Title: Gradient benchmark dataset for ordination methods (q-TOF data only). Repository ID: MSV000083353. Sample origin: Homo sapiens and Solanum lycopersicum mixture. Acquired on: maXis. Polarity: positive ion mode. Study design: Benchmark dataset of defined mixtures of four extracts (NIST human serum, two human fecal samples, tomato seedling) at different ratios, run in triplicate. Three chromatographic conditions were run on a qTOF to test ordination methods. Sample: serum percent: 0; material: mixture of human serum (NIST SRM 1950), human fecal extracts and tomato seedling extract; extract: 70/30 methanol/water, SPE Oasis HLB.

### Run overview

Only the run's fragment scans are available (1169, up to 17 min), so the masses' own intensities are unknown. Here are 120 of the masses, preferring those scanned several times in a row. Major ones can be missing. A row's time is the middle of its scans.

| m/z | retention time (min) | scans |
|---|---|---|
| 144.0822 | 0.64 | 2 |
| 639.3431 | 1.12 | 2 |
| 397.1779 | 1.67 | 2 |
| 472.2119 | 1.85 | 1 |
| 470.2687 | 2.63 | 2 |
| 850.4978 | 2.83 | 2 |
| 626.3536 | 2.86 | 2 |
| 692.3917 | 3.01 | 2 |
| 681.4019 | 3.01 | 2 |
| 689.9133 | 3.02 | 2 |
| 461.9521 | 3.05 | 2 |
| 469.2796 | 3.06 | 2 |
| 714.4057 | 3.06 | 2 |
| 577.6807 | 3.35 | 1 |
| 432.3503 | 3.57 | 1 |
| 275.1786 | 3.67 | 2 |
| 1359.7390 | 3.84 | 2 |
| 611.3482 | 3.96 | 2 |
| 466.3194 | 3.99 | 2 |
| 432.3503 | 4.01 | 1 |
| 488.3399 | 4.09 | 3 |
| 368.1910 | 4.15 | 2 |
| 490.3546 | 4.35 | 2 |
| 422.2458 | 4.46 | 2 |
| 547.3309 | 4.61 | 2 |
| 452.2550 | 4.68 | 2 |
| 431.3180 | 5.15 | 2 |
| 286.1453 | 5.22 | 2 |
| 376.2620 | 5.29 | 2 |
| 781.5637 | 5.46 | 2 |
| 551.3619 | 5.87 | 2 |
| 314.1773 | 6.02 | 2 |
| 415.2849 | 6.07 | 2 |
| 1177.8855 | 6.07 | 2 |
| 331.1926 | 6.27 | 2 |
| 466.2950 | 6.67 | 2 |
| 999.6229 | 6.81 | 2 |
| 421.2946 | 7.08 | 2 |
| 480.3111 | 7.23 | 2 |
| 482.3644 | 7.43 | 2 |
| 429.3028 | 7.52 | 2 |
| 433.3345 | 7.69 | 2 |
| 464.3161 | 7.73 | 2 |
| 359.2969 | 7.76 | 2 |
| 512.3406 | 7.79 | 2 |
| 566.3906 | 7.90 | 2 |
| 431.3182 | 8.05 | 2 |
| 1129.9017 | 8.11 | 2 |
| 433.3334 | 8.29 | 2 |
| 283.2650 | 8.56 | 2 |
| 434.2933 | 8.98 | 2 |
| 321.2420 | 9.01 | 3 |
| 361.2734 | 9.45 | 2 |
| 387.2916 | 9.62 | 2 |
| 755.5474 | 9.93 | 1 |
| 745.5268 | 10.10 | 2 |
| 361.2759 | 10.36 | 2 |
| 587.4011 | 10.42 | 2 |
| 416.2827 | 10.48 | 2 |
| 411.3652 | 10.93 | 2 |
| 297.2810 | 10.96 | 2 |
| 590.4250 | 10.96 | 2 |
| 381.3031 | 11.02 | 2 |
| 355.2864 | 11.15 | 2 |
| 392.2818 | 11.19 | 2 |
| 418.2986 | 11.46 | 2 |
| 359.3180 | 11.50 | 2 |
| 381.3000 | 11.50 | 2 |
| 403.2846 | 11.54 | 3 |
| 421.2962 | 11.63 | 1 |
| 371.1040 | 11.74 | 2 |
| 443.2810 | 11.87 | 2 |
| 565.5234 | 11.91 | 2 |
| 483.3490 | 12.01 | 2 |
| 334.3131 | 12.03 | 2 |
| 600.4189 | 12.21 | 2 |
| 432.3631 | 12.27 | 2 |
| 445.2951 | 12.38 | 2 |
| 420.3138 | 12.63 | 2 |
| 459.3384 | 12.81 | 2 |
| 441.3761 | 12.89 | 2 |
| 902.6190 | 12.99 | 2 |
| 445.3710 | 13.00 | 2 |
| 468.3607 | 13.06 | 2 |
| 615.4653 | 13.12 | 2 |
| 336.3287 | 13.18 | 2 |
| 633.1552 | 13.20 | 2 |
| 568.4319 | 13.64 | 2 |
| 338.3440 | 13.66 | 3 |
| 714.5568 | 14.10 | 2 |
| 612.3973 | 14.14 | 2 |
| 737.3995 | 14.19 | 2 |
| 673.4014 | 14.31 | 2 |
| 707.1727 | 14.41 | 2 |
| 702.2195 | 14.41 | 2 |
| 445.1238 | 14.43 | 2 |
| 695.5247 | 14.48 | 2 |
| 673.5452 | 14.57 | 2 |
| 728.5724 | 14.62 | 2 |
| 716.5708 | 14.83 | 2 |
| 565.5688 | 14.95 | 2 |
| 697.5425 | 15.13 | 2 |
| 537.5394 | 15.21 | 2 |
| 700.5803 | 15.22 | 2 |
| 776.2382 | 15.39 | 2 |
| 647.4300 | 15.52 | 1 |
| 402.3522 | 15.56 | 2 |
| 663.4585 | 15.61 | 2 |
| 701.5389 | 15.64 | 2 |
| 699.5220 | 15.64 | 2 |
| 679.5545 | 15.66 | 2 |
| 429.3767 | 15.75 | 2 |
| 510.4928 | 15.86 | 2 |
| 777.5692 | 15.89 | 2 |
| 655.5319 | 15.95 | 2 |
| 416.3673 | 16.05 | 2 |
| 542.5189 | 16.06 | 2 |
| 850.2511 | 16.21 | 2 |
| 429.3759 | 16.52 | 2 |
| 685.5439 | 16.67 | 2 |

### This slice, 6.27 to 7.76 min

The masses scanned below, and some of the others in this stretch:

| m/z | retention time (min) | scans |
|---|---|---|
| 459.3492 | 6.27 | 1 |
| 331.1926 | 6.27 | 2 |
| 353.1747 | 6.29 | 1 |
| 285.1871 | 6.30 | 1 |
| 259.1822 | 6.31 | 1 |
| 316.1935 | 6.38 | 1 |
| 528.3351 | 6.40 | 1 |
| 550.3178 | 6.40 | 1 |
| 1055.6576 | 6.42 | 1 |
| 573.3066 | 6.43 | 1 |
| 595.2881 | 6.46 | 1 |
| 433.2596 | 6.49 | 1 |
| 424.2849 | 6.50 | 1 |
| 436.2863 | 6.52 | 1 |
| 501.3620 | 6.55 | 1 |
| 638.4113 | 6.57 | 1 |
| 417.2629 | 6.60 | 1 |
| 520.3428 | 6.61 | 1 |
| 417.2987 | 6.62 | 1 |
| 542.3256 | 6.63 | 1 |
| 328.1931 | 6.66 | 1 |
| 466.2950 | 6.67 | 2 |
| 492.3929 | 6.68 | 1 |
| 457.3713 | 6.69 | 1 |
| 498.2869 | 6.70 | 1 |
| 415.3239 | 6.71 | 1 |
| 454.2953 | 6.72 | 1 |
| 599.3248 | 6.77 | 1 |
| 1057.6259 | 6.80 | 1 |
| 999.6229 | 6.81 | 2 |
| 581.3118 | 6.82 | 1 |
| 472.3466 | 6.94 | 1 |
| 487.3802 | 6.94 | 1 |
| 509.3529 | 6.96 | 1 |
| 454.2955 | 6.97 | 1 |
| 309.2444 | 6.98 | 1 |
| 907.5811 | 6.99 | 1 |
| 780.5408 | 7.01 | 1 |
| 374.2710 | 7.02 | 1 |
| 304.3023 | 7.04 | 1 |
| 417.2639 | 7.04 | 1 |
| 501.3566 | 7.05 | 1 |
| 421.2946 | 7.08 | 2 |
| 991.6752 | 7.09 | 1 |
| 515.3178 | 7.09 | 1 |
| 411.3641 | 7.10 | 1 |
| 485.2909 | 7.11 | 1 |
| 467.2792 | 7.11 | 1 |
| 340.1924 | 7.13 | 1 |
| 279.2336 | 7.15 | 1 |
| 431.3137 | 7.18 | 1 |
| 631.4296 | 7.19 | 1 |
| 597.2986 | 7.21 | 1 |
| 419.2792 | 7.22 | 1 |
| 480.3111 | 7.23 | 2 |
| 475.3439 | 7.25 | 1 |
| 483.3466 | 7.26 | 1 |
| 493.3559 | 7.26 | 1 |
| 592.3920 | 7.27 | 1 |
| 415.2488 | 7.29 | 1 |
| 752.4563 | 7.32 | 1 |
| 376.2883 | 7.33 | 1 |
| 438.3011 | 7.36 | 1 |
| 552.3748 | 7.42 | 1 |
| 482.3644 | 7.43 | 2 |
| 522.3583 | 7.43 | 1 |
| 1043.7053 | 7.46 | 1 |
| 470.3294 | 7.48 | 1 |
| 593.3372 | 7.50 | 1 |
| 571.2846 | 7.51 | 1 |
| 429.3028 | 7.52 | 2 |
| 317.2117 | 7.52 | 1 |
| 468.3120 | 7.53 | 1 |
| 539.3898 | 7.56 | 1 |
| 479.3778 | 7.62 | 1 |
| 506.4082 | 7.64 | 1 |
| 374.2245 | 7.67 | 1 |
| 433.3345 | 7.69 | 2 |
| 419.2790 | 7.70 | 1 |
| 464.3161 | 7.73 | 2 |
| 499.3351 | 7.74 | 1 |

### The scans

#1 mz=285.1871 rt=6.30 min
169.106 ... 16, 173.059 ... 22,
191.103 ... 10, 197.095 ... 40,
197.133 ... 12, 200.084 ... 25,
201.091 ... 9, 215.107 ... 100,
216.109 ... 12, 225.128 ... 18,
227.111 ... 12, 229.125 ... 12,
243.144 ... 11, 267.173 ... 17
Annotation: Composition C19H25O2+; not identified further. Estimated probability 1.00.
Peaks: 173.059 = C11H9O2+; 197.095 = C14H13O+ (C5H12O lost); 197.133 = C15H17+ (C4H8O2 lost); 200.084 = C13H12O2+•; 201.091 = C13H13O2+ (C6H12 lost); 215.107 = C14H15O2+ (C5H10 lost); 225.128 = C16H17O+ (C3H8O lost)

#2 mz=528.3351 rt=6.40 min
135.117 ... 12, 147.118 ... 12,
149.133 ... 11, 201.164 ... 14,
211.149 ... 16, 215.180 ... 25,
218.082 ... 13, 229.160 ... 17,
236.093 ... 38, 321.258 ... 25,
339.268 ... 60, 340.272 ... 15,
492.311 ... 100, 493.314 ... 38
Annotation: Composition C31H46NO6+; not identified further. Estimated probability 0.98. Class: Steroids and steroid derivatives.
Peaks: 135.117 = C10H15+; 147.118 = C11H15+; 149.133 = C11H17+; 201.164 = C15H21+; 211.149 = C16H19+; 215.180 = C16H23+; 218.082 = C12H12NO3+; 229.160 = C16H21O+; 236.093 = C12H14NO4+; 321.258 = C24H33+; 339.268 = C24H35O+; 492.311 = C31H42NO4+ (2 H2O lost)

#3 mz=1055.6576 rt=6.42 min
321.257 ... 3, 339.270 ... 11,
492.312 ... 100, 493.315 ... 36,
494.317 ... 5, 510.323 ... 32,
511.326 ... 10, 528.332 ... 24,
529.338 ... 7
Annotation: Composition C62H91N2O12+; not identified further. Estimated probability 0.92.
Peaks: 339.270 = C24H35O+; 492.312 = C31H42NO4+; 510.323 = C31H44NO5+

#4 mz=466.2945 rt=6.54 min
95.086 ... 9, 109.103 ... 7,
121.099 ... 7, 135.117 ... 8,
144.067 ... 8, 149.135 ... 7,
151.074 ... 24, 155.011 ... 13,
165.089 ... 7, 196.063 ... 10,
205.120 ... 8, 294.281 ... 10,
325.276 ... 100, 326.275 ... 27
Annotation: Fragments are those of a lysophosphatidylethanolamine. Mass fits LPE 17:1, C22H44NO7P, as [M+H]+.
Peaks: 95.086 = C7H11+; 135.117 = C10H15+; 155.011 = C3H8O5P+; 294.281 = C19H36NO+; 325.276 = C20H37O3+

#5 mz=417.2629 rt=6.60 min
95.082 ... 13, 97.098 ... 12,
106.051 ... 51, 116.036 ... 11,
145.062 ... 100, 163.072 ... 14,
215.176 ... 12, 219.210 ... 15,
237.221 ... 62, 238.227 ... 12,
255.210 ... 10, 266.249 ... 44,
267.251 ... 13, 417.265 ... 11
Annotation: Best ion formula, uncertain: C23H38NaO5+. Another ion of the same compound would help confirm this. Estimated probability 0.51.
Peaks: 145.062 = C8H10NaO+; 163.072 = C8H12NaO2+; 219.210 = C16H27+; 237.221 = C16H29O+; 417.265 = C23H38NaO5+ (precursor)

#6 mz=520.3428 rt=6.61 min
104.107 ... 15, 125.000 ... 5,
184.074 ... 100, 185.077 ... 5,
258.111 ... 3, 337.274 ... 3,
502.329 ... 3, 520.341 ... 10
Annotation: Fragments are those of a lysophosphatidylcholine. Mass fits LPC 18:2, C26H50NO7P, as [M+H]+.
Peaks: 104.107 = C5H14NO+; 125.000 = C2H6O4P+; 184.074 = C5H15NO4P+; 520.341 = C26H51NO7P+ (precursor)

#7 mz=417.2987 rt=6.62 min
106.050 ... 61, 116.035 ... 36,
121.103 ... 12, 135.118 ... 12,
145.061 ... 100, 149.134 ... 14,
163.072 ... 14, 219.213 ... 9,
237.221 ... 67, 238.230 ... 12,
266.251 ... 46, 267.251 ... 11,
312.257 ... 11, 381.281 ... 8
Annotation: Likely formula C21H40N2O6 ([M+H]+, ion C21H41N2O6+). Estimated probability 0.95. Class: Carboxylic acids and derivatives.
Ranked candidates for C21H40N2O6 [M+H]+: 0.18 CCCCCCCCCCCCCC(O)CC(=O)NCC(=O)NC(CO)C(=O)O (in silico); 0.04 CC(C)CCCCCCCCCCC(O)CC(=O)NCC(=O)NC(CO)C(=O)O (in silico); 0.78 none of these
Peaks: 106.050 = C3H8NO3+; 116.035 = C4H6NO3+; 135.118 = C10H15+; 145.061 = C5H9N2O3+; 163.072 = C5H11N2O4+; 237.221 = C16H29O+

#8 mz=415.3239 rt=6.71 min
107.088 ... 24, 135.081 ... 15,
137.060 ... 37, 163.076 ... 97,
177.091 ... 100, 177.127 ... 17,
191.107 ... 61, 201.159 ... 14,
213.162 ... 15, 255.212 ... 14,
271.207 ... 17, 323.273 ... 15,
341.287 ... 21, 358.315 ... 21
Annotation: Composition C27H43O3+; not identified further. Estimated probability 0.92.
Peaks: 135.081 = C9H11O+; 137.060 = C8H9O2+; 163.076 = C10H11O2+; 177.091 = C11H13O2+; 177.127 = C12H17O+; 191.107 = C12H15O2+; 255.212 = C19H27+; 271.207 = C19H27O+; 323.273 = C24H35+ (C3H8O3 lost)

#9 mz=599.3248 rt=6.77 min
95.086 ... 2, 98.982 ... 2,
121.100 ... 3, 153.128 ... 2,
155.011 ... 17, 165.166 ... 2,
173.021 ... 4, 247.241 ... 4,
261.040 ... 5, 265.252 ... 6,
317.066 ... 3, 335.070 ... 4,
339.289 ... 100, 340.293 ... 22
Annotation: Likely formula C27H51O12P ([M+H]+, ion C27H52O12P+). Estimated probability 0.97. Class: Glycerophospholipids.
Peaks: 155.011 = C3H8O5P+; 247.241 = C18H31+; 261.040 = C13H9O6+; 265.252 = C18H33O+; 339.289 = C21H39O3+

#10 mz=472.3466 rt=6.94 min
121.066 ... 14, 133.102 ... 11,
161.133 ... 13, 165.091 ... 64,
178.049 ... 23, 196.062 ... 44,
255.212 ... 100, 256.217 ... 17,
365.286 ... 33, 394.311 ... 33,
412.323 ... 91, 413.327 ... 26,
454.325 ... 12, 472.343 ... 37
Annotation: Composition C29H46NO4+; not identified further. Estimated probability 0.96.
Peaks: 121.066 = C8H9O+; 161.133 = C12H17+; 165.091 = C10H13O2+; 178.049 = C9H8NO3+; 196.062 = C9H10NO4+; 255.212 = C19H27+; 365.286 = C26H37O+; 394.311 = C27H40NO+ (C2H6O3 lost); 412.323 = C27H42NO2+ (C2H4O2 lost); 472.343 = C29H46NO4+ (precursor)

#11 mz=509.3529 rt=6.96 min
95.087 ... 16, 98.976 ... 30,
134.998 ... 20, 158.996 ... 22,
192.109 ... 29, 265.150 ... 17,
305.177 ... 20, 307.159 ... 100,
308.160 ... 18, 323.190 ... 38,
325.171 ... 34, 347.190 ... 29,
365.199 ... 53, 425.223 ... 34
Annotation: Not annotated.

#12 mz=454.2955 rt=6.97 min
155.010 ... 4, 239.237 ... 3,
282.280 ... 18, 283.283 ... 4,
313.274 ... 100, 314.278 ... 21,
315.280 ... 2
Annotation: Level 3: LPE 16:0 | C21H44NO7P | [M+H]+.
Peaks: 282.280 = C18H36NO+; 313.274 = C19H37O3+

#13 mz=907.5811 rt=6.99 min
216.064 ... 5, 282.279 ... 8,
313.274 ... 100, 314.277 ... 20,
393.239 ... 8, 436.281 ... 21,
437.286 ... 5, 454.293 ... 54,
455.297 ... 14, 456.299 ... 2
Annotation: Elutes with scan 12, and together they fit one molecule, C21H44NO7P, as [M+H]+ there and [2M+H]+ here. The ion is then C42H89N2O14P2+.
Peaks: 216.064 = C5H15NO6P+; 282.279 = C18H36NO+; 313.274 = C19H37O3+; 436.281 = C21H43NO6P+; 454.293 = C21H45NO7P+

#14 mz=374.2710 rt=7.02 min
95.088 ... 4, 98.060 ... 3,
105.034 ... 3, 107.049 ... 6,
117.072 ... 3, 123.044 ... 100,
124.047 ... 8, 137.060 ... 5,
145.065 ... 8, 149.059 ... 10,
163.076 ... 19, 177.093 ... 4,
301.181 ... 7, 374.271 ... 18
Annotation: Composition C23H36NO3+; not identified further. Estimated probability 1.00. Class: Phenols.
Peaks: 107.049 = C7H7O+; 123.044 = C7H7O2+; 137.060 = C8H9O2+; 145.065 = C10H9O+; 149.059 = C9H9O2+; 163.076 = C10H11O2+; 301.181 = C19H25O3+ (C4H11N lost); 374.271 = C23H36NO3+ (precursor)

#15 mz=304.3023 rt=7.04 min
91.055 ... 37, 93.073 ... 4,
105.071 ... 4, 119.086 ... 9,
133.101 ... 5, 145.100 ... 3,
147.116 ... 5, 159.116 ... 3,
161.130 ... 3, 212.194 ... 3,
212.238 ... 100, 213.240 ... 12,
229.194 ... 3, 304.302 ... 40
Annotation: [M]+ of C21H38N: Benzododecinium, CCCCCCCCCCCC[N+](C)(C)Cc1ccccc1, or an isomer much like it. Estimated probability 0.91. Class: Benzene and substituted derivatives.
Peaks: 91.055 = C7H7+; 105.071 = C8H9+; 119.086 = C9H11+; 133.101 = C10H13+; 212.238 = C14H30N+ (C7H8 lost); 304.302 = C21H38N+ (precursor)

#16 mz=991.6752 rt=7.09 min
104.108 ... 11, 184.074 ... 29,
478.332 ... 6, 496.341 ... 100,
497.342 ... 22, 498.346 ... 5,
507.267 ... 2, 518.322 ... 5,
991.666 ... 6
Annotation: Composition C48H101N2O14P2+; not identified further. Estimated probability 0.98. Class: Glycerophospholipids.
Peaks: 184.074 = C5H15NO4P+; 991.666 = C48H101N2O14P2+ (precursor)

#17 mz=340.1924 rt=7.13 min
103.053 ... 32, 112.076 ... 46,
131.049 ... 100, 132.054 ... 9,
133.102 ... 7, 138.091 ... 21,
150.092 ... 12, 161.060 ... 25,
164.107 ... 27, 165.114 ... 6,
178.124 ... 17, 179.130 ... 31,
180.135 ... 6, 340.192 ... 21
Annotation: Composition C21H26NO3+; not identified further. Estimated probability 0.99. Class: Benzodioxoles.
Peaks: 103.053 = C8H7+; 112.076 = C6H10NO+; 131.049 = C9H7O+; 133.102 = C10H13+; 138.091 = C8H12NO+; 150.092 = C9H12NO+; 161.060 = C10H9O2+; 164.107 = C10H14NO+; 179.130 = C11H17NO+•; 340.192 = C21H26NO3+ (precursor)

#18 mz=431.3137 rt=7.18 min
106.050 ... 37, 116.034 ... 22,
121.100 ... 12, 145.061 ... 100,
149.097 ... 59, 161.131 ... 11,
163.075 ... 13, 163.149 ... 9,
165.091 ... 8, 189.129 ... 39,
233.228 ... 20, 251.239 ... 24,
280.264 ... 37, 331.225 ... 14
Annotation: Likely formula C22H42N2O6 ([M+H]+, ion C22H43N2O6+). Estimated probability 0.97. Class: Carboxylic acids and derivatives.
Peaks: 106.050 = C3H8NO3+; 116.034 = C4H6NO3+; 121.100 = C9H13+; 145.061 = C5H9N2O3+; 149.097 = C10H13O+; 163.149 = C12H19+; 165.091 = C10H13O2+; 251.239 = C17H31O+; 280.264 = C18H34NO+; 331.225 = C16H31N2O5+

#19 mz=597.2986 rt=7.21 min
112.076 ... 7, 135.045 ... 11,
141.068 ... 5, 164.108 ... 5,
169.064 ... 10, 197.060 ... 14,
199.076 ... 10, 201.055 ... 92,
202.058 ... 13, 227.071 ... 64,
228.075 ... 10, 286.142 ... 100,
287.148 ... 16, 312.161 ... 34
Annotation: Likely formula C36H40N2O6 ([M+H]+, ion C36H41N2O6+). Estimated probability 0.97. Class: Benzodioxoles.
Ranked candidates for C36H40N2O6 [M+H]+: 0.10 O=C(C=CC1C(C=Cc2ccc3c(c2)OCO3)C(C=Cc2ccc3c(c2)OCO3)C1C(=O)N1CCCCC1)N1CCCCC1; 0.08 O=C(C=CC1C(C=Cc2ccc3c(c2)OCO3)C(C=CC(=O)N2CCCCC2)C1c1ccc2c(c1)OCO2)N1CCCCC1 (in silico); 0.06 Pipercyclobutanamide B, O=C(C=CC1C(C=CC=Cc2ccc3c(c2)OCO3)C(C(=O)N2CCCCC2)C1c1ccc2c(c1)OCO2)N1CCCCC1; 0.76 none of these
Peaks: 112.076 = C6H10NO+; 135.045 = C8H7O2+; 169.064 = C12H9O+; 197.060 = C13H9O2+; 199.076 = C13H11O2+; 201.055 = C12H9O3+; 227.071 = C14H11O3+; 286.142 = C14H22O6+•; 312.161 = C19H22NO3+

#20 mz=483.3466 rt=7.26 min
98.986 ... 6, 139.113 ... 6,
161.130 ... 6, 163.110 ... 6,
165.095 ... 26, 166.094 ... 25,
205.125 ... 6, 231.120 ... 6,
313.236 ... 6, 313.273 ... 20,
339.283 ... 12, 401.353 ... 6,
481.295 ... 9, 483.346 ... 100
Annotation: By mass alone: 139.113 C9H15O+.

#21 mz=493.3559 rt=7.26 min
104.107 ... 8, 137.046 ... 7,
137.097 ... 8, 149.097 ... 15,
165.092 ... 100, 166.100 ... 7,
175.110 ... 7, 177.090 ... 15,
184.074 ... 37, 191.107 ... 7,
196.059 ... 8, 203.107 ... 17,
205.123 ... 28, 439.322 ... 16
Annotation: Neutral losses: 3 H2O to 439.322. By mass alone: 165.092 C10H13O2+, 104.107 C5H14NO+.

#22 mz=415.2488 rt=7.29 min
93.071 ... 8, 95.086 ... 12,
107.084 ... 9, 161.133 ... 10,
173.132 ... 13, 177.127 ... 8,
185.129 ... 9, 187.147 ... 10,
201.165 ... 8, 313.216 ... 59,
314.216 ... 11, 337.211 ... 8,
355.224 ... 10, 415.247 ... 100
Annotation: Best ion formula, uncertain: C23H36NaO5+. This scan alone may not settle the call. Estimated probability 0.75.
Peaks: 93.071 = C7H9+; 95.086 = C7H11+; 161.133 = C12H17+; 177.127 = C12H17O+; 187.147 = C14H19+; 201.165 = C15H21+; 313.216 = C21H29O2+; 355.224 = C21H32NaO3+ (C2H4O2 lost); 415.247 = C23H36NaO5+ (precursor)

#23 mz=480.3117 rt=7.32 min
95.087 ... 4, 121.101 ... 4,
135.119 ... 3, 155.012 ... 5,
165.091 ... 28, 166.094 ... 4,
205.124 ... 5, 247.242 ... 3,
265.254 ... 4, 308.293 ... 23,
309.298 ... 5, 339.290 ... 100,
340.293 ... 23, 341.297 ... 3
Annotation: Level 3: LPE 18:1 | C23H46NO7P | [M+H]+.
Peaks: 95.087 = C7H11+; 165.091 = C10H13O2+; 265.254 = C18H33O+; 339.290 = C21H39O3+

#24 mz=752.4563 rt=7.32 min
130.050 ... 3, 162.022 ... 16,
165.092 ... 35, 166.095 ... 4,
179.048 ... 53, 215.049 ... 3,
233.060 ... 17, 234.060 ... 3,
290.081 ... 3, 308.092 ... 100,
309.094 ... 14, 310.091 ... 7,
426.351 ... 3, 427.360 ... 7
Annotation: Likely formula C39H65N3O9S ([M+H]+, ion C39H66N3O9S+). Estimated probability 0.95.
Peaks: 162.022 = C5H8NO3S+; 165.092 = C10H13O2+; 310.091 = C18H16NO2S+; 427.360 = C26H51O2S+

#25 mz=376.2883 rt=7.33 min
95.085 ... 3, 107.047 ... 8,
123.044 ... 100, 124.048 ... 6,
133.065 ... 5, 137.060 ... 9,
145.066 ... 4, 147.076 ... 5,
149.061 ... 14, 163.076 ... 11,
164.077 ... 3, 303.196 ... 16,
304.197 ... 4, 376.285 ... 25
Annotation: Composition C23H38NO3+; not identified further. Estimated probability 0.99.
Peaks: 123.044 = C7H7O2+; 133.065 = C9H9O+; 137.060 = C8H9O2+; 149.061 = C9H9O2+; 163.076 = C10H11O2+; 303.196 = C19H27O3+ (C4H11N lost); 376.285 = C23H38NO3+ (precursor)

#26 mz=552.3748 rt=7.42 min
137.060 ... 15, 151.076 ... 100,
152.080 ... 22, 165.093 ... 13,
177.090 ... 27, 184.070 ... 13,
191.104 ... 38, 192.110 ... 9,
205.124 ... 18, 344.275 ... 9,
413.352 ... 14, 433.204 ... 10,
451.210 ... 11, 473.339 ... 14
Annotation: Unknown.

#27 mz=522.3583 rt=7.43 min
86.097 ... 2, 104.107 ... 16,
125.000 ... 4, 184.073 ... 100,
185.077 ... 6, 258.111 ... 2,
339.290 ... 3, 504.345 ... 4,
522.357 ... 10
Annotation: [M+H]+ of LPC 18:1, C26H52NO7P (rule-based lipid annotation).
Peaks: 104.107 = C5H14NO+; 125.000 = C2H6O4P+; 184.073 = C5H15NO4P+; 522.357 = C26H53NO7P+ (precursor)

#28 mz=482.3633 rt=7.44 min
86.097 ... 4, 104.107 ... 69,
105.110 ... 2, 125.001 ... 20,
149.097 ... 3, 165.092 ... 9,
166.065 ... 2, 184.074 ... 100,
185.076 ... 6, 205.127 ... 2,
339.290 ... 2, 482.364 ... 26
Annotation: Level 3: C24H52NO6P | [M+H]+ | LPC O-16:0 or isomer. Branching and the place of the chain on the backbone are not determined. Belongs to ether lysophosphatidylcholine.
Peaks: 86.097 = C5H12N+; 104.107 = C5H14NO+; 125.001 = C2H6O4P+; 184.074 = C5H15NO4P+; 482.364 = C24H53NO6P+ (precursor)

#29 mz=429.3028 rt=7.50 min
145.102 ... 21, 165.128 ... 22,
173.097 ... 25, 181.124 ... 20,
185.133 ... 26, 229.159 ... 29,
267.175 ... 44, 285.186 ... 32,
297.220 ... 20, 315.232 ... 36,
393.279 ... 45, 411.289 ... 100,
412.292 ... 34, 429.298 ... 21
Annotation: Likely formula C27H40O4 ([M+H]+, ion C27H41O4+). Estimated probability 0.90.
Peaks: 145.102 = C11H13+; 165.128 = C11H17O+; 173.097 = C12H13O+; 185.133 = C14H17+; 229.159 = C16H21O+; 267.175 = C19H23O+; 285.186 = C19H25O2+; 315.232 = C21H31O2+; 393.279 = C27H37O2+ (2 H2O lost); 411.289 = C27H39O3+ (H2O lost); 429.298 = C27H41O4+ (precursor)

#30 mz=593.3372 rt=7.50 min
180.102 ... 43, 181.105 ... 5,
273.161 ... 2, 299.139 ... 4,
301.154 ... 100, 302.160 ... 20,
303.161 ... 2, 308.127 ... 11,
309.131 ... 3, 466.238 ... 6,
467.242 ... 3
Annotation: Likely formula C33H44N4O6 ([M+H]+, ion C33H45N4O6+). Estimated probability 0.90. Class: Tetrapyrroles and derivatives.
Peaks: 180.102 = C10H14NO2+; 301.154 = C17H21N2O3+; 466.238 = C31H32NO3+

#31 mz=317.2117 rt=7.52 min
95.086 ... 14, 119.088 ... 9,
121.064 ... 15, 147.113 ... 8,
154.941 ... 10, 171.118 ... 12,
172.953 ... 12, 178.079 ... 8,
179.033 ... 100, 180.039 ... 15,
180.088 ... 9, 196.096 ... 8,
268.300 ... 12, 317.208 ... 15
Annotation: By mass alone: 171.118 C13H15+, 95.086 C7H11+.

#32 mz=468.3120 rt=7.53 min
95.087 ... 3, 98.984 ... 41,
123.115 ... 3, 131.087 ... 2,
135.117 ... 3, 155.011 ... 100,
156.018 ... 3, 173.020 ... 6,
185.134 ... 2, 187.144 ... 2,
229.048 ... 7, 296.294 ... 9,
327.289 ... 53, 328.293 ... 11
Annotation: lysophosphatidylethanolamine; LPE 17:0; C22H46NO7P; [M+H]+.
Peaks: 98.984 = H4O4P+; 155.011 = C3H8O5P+; 229.048 = C6H14O7P+; 296.294 = C19H38NO+; 327.289 = C20H39O3+

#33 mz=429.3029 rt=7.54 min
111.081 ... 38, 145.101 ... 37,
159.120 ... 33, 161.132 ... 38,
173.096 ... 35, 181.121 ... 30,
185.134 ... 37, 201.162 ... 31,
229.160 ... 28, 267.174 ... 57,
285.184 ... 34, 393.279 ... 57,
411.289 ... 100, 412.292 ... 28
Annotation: Composition C27H41O4+; not identified further. Estimated probability 0.99.
Peaks: 111.081 = C7H11O+; 145.101 = C11H13+; 173.096 = C12H13O+; 229.160 = C16H21O+; 267.174 = C19H23O+; 285.184 = C19H25O2+; 393.279 = C27H37O2+ (2 H2O lost); 411.289 = C27H39O3+ (H2O lost)

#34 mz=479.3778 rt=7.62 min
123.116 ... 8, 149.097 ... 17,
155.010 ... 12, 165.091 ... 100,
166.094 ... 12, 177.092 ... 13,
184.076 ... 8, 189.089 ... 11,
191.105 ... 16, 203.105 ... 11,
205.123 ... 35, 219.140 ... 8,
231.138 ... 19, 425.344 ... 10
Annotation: Likely formula C29H50O5 ([M+H]+, ion C29H51O5+). Estimated probability 0.94. Class: Prenol lipids.
Ranked candidates for C29H50O5 [M+H]+: 0.29 Cc1c(C)c2c(c(C)c1O)CCC(C)(CCCC(C)CCCC(C)(O)CCC(O)C(C)(C)O)O2; 0.09 Cc1c(C)c2c(c(C)c1O)CCC(C)(CCCC(CO)CCCC(CO)CCCC(C)CO)O2; 0.08 CCC(O)C(O)CCC(C)(O)CCCC(C)CCCC1(C)CCc2c(C)c(O)c(C)c(C)c2O1; 0.54 none of these
Peaks: 149.097 = C10H13O+; 165.091 = C10H13O2+; 177.092 = C11H13O2+; 205.123 = C13H17O2+; 231.138 = C15H19O2+; 425.344 = C29H45O2+ (3 H2O lost)

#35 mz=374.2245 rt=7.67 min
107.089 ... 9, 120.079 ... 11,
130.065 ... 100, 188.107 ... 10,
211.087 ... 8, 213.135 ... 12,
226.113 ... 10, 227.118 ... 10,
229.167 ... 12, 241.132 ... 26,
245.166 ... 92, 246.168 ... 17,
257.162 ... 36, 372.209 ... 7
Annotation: Likely formula C24H27N3O ([M+H]+, ion C24H28N3O+). Estimated probability 0.90.
Peaks: 130.065 = C9H8N+; 188.107 = C12H14NO+; 211.087 = C13H11N2O+; 227.118 = C14H15N2O+; 245.166 = C15H21N2O+

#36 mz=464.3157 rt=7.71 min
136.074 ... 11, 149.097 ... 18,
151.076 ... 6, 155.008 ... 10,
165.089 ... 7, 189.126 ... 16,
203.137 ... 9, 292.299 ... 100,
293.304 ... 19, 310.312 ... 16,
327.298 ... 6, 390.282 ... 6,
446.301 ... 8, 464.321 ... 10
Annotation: Composition C23H47NO6P+; not identified further. Estimated probability 0.92. Class: Glycerophospholipids.
Peaks: 149.097 = C10H13O+; 151.076 = C9H11O2+; 292.299 = C20H38N+; 310.312 = C20H40NO+; 446.301 = C23H45NO5P+ (H2O lost)

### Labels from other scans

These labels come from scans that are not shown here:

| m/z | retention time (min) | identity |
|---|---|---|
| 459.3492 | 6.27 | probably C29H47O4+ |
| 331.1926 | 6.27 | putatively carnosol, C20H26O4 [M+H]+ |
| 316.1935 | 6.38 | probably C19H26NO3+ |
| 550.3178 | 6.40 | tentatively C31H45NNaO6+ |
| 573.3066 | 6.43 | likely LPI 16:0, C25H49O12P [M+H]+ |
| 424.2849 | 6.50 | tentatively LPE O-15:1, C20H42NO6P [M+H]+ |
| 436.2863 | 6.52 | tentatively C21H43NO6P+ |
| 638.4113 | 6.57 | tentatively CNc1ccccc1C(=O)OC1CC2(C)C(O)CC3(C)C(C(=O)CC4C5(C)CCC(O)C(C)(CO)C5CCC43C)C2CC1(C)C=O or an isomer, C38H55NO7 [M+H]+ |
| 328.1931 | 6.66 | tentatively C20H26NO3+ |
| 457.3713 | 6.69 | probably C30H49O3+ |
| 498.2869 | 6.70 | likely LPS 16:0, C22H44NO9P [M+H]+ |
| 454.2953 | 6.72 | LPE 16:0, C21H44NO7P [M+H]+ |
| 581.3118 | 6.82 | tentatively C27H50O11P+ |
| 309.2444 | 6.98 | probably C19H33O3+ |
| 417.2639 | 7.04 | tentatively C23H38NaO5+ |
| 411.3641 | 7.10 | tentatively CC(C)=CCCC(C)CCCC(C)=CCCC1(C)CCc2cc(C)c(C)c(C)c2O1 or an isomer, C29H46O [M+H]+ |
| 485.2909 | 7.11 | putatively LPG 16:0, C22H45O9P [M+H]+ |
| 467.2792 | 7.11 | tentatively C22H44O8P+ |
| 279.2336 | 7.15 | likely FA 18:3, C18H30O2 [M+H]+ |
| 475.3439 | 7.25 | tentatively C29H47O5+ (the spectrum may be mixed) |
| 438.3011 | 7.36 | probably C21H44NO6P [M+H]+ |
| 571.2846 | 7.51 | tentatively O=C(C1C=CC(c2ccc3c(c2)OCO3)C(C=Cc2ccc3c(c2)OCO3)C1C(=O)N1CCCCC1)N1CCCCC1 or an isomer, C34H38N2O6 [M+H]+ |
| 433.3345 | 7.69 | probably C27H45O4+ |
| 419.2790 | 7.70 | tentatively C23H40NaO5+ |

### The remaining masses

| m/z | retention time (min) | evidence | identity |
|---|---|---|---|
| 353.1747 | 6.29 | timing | probably [M+Na]+ of the molecule that gives 331.1926 (putatively carnosol) |
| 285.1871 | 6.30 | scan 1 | C19H25O2+ |
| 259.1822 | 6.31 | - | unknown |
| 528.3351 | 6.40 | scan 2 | C31H46NO6+ |
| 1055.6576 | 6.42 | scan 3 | C62H91N2O12+ |
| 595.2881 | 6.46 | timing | probably [M+Na]+ of the molecule that gives 573.3066 (likely LPI 16:0) |
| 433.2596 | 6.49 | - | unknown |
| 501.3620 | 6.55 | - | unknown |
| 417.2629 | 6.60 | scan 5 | tentatively C23H38NaO5+ |
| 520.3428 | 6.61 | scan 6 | LPC 18:2, C26H50NO7P [M+H]+ |
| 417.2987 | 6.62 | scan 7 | probably C21H40N2O6 [M+H]+ |
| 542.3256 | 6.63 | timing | probably [M+Na]+ of the molecule that gives 520.3428 (LPC 18:2) |
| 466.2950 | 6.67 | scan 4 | LPE 17:1, C22H44NO7P [M+H]+ |
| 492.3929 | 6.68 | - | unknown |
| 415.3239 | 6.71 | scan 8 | C27H43O3+ |
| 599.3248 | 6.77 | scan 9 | probably C27H51O12P [M+H]+ |
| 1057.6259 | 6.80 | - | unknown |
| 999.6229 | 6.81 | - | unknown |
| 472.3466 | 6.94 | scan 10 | C29H46NO4+ |
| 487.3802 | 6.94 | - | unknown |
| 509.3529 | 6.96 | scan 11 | unknown |
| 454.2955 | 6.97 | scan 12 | LPE 16:0, C21H44NO7P [M+H]+ |
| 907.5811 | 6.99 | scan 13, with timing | probably [2M+H]+ of the molecule that gives 454.2955 (LPE 16:0) |
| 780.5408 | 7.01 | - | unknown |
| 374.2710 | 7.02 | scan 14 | C23H36NO3+ |
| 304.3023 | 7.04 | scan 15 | Benzododecinium or an isomer, C21H38N [M]+, usually a lab contaminant |
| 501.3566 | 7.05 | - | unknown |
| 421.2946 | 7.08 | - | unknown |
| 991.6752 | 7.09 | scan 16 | C48H101N2O14P2+ |
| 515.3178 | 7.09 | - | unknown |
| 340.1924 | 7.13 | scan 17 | C21H26NO3+ |
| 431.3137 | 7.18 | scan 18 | probably C22H42N2O6 [M+H]+ |
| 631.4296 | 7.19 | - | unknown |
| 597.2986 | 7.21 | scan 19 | probably C36H40N2O6 [M+H]+ |
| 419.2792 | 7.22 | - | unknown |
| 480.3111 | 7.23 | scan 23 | LPE 18:1, C23H46NO7P [M+H]+ |
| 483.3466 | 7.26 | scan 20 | unknown |
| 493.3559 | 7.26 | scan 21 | unknown |
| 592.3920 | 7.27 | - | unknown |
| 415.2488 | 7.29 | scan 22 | tentatively C23H36NaO5+ |
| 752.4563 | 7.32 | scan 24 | probably C39H65N3O9S [M+H]+ |
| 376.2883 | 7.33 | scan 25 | C23H38NO3+ |
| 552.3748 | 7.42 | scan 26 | unknown |
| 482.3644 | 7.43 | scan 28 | tentatively LPC O-16:0 or an isomer, C24H52NO6P [M+H]+ |
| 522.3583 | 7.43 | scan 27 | LPC 18:1, C26H52NO7P [M+H]+ |
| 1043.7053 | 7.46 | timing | probably [2M+H]+ of the molecule that gives 522.3583 (LPC 18:1) |
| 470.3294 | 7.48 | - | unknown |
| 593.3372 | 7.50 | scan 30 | probably C33H44N4O6 [M+H]+ |
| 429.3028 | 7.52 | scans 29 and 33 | probably C27H40O4 [M+H]+ |
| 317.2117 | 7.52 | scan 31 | unknown |
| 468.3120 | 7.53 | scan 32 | LPE 17:0, C22H46NO7P [M+H]+ |
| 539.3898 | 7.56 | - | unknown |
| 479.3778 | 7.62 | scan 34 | probably C29H50O5 [M+H]+ |
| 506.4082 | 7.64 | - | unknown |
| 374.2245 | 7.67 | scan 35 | probably C24H27N3O [M+H]+ |
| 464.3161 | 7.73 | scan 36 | C23H47NO6P+ |
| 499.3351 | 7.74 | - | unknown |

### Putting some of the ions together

- At 6.27 min, 2 masses probably come from one molecule, putatively carnosol (C20H26O4): 331.1926 [M+H]+ and 353.1747 [M+Na]+.
- At 6.43 min, 2 masses probably come from one molecule, likely LPI 16:0 (C25H49O12P): 573.3066 [M+H]+ and 595.2881 [M+Na]+.
- At 6.61 min, 2 masses probably come from one molecule, LPC 18:2 (C26H50NO7P): 520.3428 [M+H]+ and 542.3256 [M+Na]+.
- At 6.97 min, 2 masses probably come from one molecule, LPE 16:0 (C21H44NO7P): 454.2955 [M+H]+ and 907.5811 [2M+H]+.
- At 7.43 min, 2 masses probably come from one molecule, LPC 18:1 (C26H52NO7P): 522.3583 [M+H]+ and 1043.7053 [2M+H]+.